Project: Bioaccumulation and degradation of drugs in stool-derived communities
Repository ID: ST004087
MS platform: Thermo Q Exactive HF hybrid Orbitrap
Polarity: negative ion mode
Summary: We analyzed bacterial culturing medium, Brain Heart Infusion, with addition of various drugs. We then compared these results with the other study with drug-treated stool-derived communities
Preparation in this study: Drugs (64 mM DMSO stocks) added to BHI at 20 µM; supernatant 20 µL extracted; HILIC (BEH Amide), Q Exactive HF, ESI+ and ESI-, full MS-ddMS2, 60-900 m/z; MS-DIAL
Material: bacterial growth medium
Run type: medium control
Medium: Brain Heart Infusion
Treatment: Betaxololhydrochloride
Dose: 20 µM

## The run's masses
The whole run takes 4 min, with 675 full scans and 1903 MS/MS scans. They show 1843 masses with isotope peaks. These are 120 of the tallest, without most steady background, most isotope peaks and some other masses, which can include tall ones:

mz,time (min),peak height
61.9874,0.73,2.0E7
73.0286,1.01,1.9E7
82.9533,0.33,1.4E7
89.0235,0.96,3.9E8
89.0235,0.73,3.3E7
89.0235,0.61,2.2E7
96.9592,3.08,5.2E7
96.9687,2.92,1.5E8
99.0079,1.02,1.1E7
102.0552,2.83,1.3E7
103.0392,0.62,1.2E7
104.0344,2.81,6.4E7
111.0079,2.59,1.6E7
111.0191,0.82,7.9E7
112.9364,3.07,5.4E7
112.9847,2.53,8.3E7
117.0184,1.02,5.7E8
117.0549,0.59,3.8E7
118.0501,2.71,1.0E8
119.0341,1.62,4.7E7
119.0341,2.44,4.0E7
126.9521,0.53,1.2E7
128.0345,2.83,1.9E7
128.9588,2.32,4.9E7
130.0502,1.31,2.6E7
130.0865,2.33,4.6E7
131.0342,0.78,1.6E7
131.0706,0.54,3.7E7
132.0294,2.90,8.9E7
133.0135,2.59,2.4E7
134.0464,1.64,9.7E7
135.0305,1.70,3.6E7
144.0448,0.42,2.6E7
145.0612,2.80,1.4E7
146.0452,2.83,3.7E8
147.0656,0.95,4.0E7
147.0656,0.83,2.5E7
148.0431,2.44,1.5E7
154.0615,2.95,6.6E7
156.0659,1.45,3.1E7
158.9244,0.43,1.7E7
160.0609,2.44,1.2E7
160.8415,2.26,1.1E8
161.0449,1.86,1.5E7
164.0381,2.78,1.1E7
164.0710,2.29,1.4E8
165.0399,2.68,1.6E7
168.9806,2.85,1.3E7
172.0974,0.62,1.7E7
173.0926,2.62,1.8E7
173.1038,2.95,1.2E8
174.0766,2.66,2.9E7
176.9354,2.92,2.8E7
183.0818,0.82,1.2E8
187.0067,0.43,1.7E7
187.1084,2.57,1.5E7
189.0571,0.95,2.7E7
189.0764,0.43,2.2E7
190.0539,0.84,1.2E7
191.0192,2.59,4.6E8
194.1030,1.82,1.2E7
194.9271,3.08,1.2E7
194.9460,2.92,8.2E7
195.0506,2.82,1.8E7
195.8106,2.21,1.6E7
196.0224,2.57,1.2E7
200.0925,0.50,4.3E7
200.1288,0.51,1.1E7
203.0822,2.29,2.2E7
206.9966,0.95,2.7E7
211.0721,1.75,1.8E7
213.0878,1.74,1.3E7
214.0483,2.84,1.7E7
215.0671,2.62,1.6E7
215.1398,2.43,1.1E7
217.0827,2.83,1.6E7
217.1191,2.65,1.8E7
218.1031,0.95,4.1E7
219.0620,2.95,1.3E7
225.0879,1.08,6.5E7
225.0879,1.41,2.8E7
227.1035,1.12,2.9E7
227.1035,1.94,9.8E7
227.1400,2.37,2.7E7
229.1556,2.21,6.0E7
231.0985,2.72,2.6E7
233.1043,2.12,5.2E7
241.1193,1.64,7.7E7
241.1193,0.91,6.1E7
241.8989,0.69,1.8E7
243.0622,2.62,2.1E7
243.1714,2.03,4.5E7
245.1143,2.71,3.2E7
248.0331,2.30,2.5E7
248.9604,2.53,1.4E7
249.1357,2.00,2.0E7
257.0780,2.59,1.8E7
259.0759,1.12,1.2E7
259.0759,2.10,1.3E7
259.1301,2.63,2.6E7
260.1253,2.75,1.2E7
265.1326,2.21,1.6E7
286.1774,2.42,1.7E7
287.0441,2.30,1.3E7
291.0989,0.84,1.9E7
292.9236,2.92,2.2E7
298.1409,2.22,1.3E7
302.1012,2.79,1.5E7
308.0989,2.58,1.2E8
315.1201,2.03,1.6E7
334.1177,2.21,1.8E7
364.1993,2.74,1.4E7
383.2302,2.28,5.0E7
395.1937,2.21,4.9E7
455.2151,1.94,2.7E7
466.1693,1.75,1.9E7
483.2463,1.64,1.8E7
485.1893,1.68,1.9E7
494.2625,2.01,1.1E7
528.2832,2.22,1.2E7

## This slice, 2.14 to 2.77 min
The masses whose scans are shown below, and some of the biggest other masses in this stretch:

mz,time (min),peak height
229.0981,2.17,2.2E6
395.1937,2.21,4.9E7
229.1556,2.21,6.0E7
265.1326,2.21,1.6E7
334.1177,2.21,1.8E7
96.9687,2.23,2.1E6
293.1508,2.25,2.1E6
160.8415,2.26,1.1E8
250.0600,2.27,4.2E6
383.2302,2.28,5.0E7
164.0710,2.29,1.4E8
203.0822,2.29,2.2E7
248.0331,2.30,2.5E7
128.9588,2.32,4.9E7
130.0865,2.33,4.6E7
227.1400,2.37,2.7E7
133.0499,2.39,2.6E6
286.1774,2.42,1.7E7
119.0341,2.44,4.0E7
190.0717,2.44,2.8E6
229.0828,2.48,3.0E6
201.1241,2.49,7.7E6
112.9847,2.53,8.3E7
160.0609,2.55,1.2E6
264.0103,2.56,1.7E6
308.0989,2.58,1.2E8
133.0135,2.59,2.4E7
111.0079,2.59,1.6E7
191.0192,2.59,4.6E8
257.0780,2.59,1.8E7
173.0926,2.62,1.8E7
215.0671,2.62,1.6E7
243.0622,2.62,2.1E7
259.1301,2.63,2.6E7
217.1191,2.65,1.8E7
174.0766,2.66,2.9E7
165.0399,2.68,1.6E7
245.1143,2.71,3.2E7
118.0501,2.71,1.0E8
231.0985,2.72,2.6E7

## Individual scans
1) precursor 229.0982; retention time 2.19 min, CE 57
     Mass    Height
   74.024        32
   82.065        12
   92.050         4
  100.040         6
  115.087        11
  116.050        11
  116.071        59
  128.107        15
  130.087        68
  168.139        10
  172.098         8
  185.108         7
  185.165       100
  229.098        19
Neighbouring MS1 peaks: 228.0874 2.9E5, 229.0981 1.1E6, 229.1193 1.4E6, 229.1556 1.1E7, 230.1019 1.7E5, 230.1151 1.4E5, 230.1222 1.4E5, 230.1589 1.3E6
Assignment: Ion formula C13H13N2O2-; adduct and structure open. This scan alone may not settle the call. The spectrum may be mixed.

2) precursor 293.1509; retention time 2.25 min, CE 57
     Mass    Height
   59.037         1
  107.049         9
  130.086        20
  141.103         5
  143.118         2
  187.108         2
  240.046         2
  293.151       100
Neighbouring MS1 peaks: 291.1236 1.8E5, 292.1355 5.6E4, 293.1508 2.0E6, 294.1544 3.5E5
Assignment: [M-H]- of C15H22N2O4; a weak lead is H-Tyr-Leu-OH, CC(C)CC(NC(=O)C(N)Cc1ccc(O)cc1)C(=O)O or something close to it.
Assigned peaks: 107.049 = C7H7O-; 130.086 = C6H12NO2-; 141.103 = C7H13N2O-; 143.118 = C7H15N2O-; 187.108 = C8H15N2O3-; 293.151 = C15H21N2O4- precursor

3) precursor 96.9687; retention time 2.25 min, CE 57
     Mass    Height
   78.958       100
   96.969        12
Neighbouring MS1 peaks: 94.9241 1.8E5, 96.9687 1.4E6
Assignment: Tentative composition CH2ClO3-. This scan alone may not settle the call.
Assigned peaks: 78.958 = CClO2-; 96.969 = CH2ClO3- precursor

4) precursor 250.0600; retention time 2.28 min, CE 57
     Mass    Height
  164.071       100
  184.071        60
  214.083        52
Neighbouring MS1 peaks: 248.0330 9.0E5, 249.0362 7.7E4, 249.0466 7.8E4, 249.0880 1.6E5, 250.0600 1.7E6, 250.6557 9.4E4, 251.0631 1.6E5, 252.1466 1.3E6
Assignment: Ion C8H13ClN3O4-, likely [M+Cl]- of C8H13N3O4; structure open. This ion alone may not settle the call.
Assigned peaks: 184.071 = C7H10N3O3-; 214.083 = C8H12N3O4-

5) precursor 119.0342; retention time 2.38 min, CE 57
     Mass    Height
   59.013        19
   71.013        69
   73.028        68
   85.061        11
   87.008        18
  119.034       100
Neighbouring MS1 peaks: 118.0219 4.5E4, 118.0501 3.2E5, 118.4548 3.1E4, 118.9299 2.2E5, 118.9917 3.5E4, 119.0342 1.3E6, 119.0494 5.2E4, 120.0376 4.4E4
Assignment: Ion formula C4H7O4-; adduct and structure open.
Assigned peaks: 59.013 = C2H3O2-; 71.013 = C3H3O2-; 73.028 = C3H5O2-; 87.008 = C3H3O3-; 119.034 = C4H7O4- precursor

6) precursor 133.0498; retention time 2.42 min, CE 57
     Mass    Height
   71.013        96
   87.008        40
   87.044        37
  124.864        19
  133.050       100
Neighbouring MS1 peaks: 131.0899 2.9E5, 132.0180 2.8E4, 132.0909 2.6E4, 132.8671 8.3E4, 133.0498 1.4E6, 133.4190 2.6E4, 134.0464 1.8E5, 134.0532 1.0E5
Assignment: Ion formula C5H9O4-; adduct and structure open.
Assigned peaks: 71.013 = C3H3O2-; 87.008 = C3H3O3-; 87.044 = C4H7O2-; 133.050 = C5H9O4- precursor

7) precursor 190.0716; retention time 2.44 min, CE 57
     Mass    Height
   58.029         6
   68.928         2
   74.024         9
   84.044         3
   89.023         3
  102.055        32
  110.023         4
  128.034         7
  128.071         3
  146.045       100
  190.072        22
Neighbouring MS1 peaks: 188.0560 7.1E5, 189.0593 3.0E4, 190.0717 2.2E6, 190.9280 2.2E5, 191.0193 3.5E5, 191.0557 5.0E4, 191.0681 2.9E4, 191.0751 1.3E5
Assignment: Ion formula C7H12NO5-; adduct and structure open. Class: Carboxylic acids and derivatives.
Assigned peaks: 58.029 = C2H4NO-; 74.024 = C2H4NO2-; 102.055 = C4H8NO2-; 128.034 = C5H6NO3-; 146.045 = C5H8NO4-; 190.072 = C7H12NO5- precursor

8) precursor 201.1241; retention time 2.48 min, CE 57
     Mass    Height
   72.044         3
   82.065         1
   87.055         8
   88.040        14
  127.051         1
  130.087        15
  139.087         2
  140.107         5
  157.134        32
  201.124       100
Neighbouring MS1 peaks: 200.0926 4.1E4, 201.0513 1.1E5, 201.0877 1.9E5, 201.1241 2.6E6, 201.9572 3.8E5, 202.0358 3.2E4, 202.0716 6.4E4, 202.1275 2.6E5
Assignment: Ion formula C9H17N2O3-; adduct and structure open.
Assigned peaks: 72.044 = C3H6NO-; 87.055 = C3H7N2O-; 88.040 = C3H6NO2-; 127.051 = C5H7N2O2-; 130.087 = C6H12NO2-; 139.087 = C7H11N2O-; 140.107 = C8H14NO-; 157.134 = C8H17N2O-; 201.124 = C9H17N2O3- precursor

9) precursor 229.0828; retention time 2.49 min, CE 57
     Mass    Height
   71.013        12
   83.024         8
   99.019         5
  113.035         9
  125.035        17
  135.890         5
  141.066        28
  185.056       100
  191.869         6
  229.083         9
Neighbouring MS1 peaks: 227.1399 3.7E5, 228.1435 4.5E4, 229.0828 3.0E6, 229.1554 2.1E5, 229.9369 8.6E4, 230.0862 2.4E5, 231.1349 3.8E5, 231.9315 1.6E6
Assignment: Ion C9H13N2O5-, likely [M-H]- of C9H14N2O5; structure open.
Ranked candidates for C9H14N2O5 [M-H]-: CC(O)C1NC(=O)C(CCC(=O)O)NC1=O (in silico), p=0.22; something else, p=0.78
Assigned peaks: 71.013 = C3H3O2-; 83.024 = C3H3N2O-; 99.019 = C3H3N2O2-; 113.035 = C4H5N2O2-; 125.035 = C5H5N2O2-; 141.066 = C6H9N2O2-; 185.056 = C7H9N2O4-; 229.083 = C9H13N2O5- precursor

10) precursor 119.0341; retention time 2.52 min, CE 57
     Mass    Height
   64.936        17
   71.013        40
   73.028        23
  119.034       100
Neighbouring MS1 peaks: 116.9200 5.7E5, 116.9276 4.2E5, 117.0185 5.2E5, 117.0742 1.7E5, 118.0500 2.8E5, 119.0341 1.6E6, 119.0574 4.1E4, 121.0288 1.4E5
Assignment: Ion formula C4H7O4-; adduct and structure open.
Assigned peaks: 71.013 = C3H3O2-; 73.028 = C3H5O2-; 119.034 = C4H7O4- precursor

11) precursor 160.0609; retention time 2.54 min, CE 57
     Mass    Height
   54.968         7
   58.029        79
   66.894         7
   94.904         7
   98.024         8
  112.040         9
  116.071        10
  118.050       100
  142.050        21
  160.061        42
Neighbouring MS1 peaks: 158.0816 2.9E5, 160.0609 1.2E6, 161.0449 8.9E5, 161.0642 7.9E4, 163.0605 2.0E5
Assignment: Ion C6H10NO4-, likely [M-H]- of C6H11NO4; structure open. Class: Carboxylic acids and derivatives.
Ranked candidates for C6H11NO4 [M-H]-: 2-acetamido-4-hydroxybutanoic acid, CC(=O)NC(CCO)C(=O)O, p=0.25; something else, p=0.75
Assigned peaks: 58.029 = C2H4NO-; 98.024 = C4H4NO2-; 112.040 = C5H6NO2-; 116.071 = C5H10NO2-; 118.050 = C4H8NO3-; 142.050 = C6H8NO3-; 160.061 = C6H10NO4- precursor

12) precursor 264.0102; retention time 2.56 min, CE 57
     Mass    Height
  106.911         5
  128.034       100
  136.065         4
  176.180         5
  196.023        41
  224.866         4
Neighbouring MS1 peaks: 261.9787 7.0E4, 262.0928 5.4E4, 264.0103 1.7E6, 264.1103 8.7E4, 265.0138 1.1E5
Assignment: Formula candidates: C8H11NO5PS-, score 0.54. The first would be C8H12NO5PS as [M-H]-.

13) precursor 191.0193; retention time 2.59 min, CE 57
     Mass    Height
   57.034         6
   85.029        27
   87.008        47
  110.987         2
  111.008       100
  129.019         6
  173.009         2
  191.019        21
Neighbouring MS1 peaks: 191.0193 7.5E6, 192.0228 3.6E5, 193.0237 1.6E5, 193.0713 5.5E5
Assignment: Level 2: Citric acid | C6H8O7 | [M-H]- | O=C(O)CC(O)(CC(=O)O)C(=O)O.
Assigned peaks: 57.034 = C3H5O-; 85.029 = C4H5O2-; 87.008 = C3H3O3-; 111.008 = C5H3O3-; 129.019 = C5H5O4-; 173.009 = C6H5O6-; 191.019 = C6H7O7- precursor

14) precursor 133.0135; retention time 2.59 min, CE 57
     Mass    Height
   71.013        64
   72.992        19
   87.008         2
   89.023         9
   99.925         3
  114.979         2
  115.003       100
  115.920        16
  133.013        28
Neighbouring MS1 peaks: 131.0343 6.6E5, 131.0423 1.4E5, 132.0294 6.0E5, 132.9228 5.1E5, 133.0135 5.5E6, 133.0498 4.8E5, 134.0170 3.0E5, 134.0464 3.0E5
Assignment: Ion formula C4H5O5-; adduct and structure open.
Assigned peaks: 71.013 = C3H3O2-; 72.992 = C2HO3-; 89.023 = C3H5O3-; 115.003 = C4H3O4-; 133.013 = C4H5O5- precursor

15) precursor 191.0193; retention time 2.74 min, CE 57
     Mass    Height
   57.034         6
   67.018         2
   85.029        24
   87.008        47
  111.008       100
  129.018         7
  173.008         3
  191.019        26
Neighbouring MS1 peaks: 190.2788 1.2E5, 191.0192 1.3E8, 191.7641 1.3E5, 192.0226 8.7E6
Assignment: Citric acid, C6H8O7, [M-H]-, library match (level 2). SMILES C(=O)(O)C(O)(CC(=O)O)CC(=O)O.
Assigned peaks: 57.034 = C3H5O-; 67.018 = C4H3O-; 85.029 = C4H5O2-; 87.008 = C3H3O3-; 111.008 = C5H3O3-; 129.018 = C5H5O4-; 173.008 = C6H5O6-; 191.019 = C6H7O7- precursor

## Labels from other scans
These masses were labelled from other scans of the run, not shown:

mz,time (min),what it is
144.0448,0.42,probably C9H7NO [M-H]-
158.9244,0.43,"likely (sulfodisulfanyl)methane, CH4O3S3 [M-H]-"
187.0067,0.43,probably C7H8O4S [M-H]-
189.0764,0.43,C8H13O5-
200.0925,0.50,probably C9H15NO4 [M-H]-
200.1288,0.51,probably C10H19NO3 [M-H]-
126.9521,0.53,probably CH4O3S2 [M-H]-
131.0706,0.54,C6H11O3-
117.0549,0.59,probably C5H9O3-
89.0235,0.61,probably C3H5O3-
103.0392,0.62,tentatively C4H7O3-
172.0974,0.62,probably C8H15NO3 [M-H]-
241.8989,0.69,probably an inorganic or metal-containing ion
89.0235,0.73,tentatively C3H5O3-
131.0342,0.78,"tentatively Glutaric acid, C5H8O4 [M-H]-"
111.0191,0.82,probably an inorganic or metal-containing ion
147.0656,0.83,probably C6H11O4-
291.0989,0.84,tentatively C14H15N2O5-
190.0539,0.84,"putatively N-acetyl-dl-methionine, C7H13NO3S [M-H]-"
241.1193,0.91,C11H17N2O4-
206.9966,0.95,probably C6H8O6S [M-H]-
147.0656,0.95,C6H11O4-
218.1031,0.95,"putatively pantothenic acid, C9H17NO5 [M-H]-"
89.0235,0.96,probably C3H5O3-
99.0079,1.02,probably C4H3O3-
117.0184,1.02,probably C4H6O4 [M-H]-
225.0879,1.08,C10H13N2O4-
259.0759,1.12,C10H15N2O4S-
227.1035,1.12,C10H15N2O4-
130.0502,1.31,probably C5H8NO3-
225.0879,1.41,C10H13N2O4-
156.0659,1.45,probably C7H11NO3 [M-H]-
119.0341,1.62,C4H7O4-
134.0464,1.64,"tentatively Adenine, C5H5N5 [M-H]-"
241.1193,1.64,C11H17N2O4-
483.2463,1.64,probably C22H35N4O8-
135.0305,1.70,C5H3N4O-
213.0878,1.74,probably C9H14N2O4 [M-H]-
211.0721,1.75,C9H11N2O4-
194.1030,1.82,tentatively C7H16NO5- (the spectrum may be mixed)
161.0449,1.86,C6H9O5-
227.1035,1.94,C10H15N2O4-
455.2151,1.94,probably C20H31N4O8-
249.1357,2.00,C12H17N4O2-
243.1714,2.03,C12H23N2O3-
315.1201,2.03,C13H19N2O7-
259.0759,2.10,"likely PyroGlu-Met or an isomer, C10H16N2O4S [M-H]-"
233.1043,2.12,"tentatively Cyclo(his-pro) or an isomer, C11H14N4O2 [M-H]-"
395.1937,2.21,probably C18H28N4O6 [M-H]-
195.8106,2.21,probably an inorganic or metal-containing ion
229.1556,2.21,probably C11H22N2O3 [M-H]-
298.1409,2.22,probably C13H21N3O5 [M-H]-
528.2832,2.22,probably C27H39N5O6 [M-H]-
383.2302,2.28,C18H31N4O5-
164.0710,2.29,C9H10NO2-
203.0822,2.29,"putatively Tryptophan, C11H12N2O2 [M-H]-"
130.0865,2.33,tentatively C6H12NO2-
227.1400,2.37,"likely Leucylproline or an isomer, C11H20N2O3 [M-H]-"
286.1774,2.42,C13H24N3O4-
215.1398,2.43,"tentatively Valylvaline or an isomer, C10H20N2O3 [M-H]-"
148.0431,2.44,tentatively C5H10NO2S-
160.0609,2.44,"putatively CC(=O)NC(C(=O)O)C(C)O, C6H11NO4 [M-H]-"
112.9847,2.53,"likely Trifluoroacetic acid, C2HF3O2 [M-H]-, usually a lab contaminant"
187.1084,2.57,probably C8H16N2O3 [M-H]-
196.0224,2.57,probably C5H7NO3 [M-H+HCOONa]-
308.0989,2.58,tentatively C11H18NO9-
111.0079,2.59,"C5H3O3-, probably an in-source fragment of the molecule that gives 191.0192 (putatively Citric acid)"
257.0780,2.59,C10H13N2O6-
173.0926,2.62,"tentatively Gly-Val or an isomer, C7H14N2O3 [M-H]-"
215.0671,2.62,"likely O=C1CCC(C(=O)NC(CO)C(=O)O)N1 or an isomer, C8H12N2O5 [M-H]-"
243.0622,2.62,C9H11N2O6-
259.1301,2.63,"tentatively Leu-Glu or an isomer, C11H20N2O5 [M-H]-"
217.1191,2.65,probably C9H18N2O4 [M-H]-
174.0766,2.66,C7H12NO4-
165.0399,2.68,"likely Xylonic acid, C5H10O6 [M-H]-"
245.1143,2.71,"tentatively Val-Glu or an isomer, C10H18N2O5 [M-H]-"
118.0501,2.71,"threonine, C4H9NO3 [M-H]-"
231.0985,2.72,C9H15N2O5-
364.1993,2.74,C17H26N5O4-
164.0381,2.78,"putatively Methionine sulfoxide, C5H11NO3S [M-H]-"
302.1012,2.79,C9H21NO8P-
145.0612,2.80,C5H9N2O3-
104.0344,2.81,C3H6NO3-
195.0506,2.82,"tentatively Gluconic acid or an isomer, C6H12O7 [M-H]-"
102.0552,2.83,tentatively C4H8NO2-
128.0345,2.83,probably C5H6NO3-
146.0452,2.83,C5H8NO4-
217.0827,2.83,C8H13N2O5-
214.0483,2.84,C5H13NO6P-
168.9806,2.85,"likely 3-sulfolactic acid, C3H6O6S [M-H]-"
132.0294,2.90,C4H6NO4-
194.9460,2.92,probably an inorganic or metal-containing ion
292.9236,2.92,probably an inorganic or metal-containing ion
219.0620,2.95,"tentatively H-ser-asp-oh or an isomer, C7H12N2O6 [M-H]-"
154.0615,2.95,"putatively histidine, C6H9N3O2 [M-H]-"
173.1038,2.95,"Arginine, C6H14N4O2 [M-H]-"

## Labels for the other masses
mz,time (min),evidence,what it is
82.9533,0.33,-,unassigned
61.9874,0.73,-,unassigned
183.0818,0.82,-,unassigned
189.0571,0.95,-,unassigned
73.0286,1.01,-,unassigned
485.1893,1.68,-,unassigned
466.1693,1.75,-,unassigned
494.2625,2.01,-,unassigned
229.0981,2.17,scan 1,probably C13H13N2O2- (the spectrum may be mixed)
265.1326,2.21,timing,probably [M+Cl]- of the molecule that gives 229.1556 (C11H22N2O3)
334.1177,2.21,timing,probably [M+Cl]- of the molecule that gives 298.1409 (C13H21N3O5)
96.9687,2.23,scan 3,tentatively CH2ClO3-
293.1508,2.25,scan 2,"tentatively H-Tyr-Leu-OH or an isomer, C15H22N2O4 [M-H]-"
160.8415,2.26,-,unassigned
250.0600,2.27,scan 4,probably C8H13N3O4 [M+Cl]-
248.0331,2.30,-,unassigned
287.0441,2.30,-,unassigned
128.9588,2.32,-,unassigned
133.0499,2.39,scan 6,C5H9O4-
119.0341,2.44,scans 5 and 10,C4H7O4-
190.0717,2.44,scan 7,C7H12NO5-
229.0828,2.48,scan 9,probably C9H14N2O5 [M-H]-
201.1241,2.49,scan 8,C9H17N2O3-
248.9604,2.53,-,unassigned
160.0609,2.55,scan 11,probably C6H11NO4 [M-H]-
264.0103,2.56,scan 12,unassigned
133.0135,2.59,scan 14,C4H5O5-
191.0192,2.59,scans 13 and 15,"putatively Citric acid, C6H8O7 [M-H]-"
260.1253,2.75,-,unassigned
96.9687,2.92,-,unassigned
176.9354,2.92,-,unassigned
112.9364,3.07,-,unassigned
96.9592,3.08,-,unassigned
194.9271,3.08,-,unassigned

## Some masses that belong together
- At 2.21 min, 2 masses probably come from one molecule, C11H22N2O3: 229.1556 [M-H]- and 265.1326 [M+Cl]-.
- At 2.22 min, 2 masses probably come from one molecule, C13H21N3O5: 298.1409 [M-H]- and 334.1177 [M+Cl]-.
- At 2.59 min, 2 masses probably come from one molecule, putatively Citric acid (C6H8O7): 191.0192 [M-H]- and 111.0079 fragment.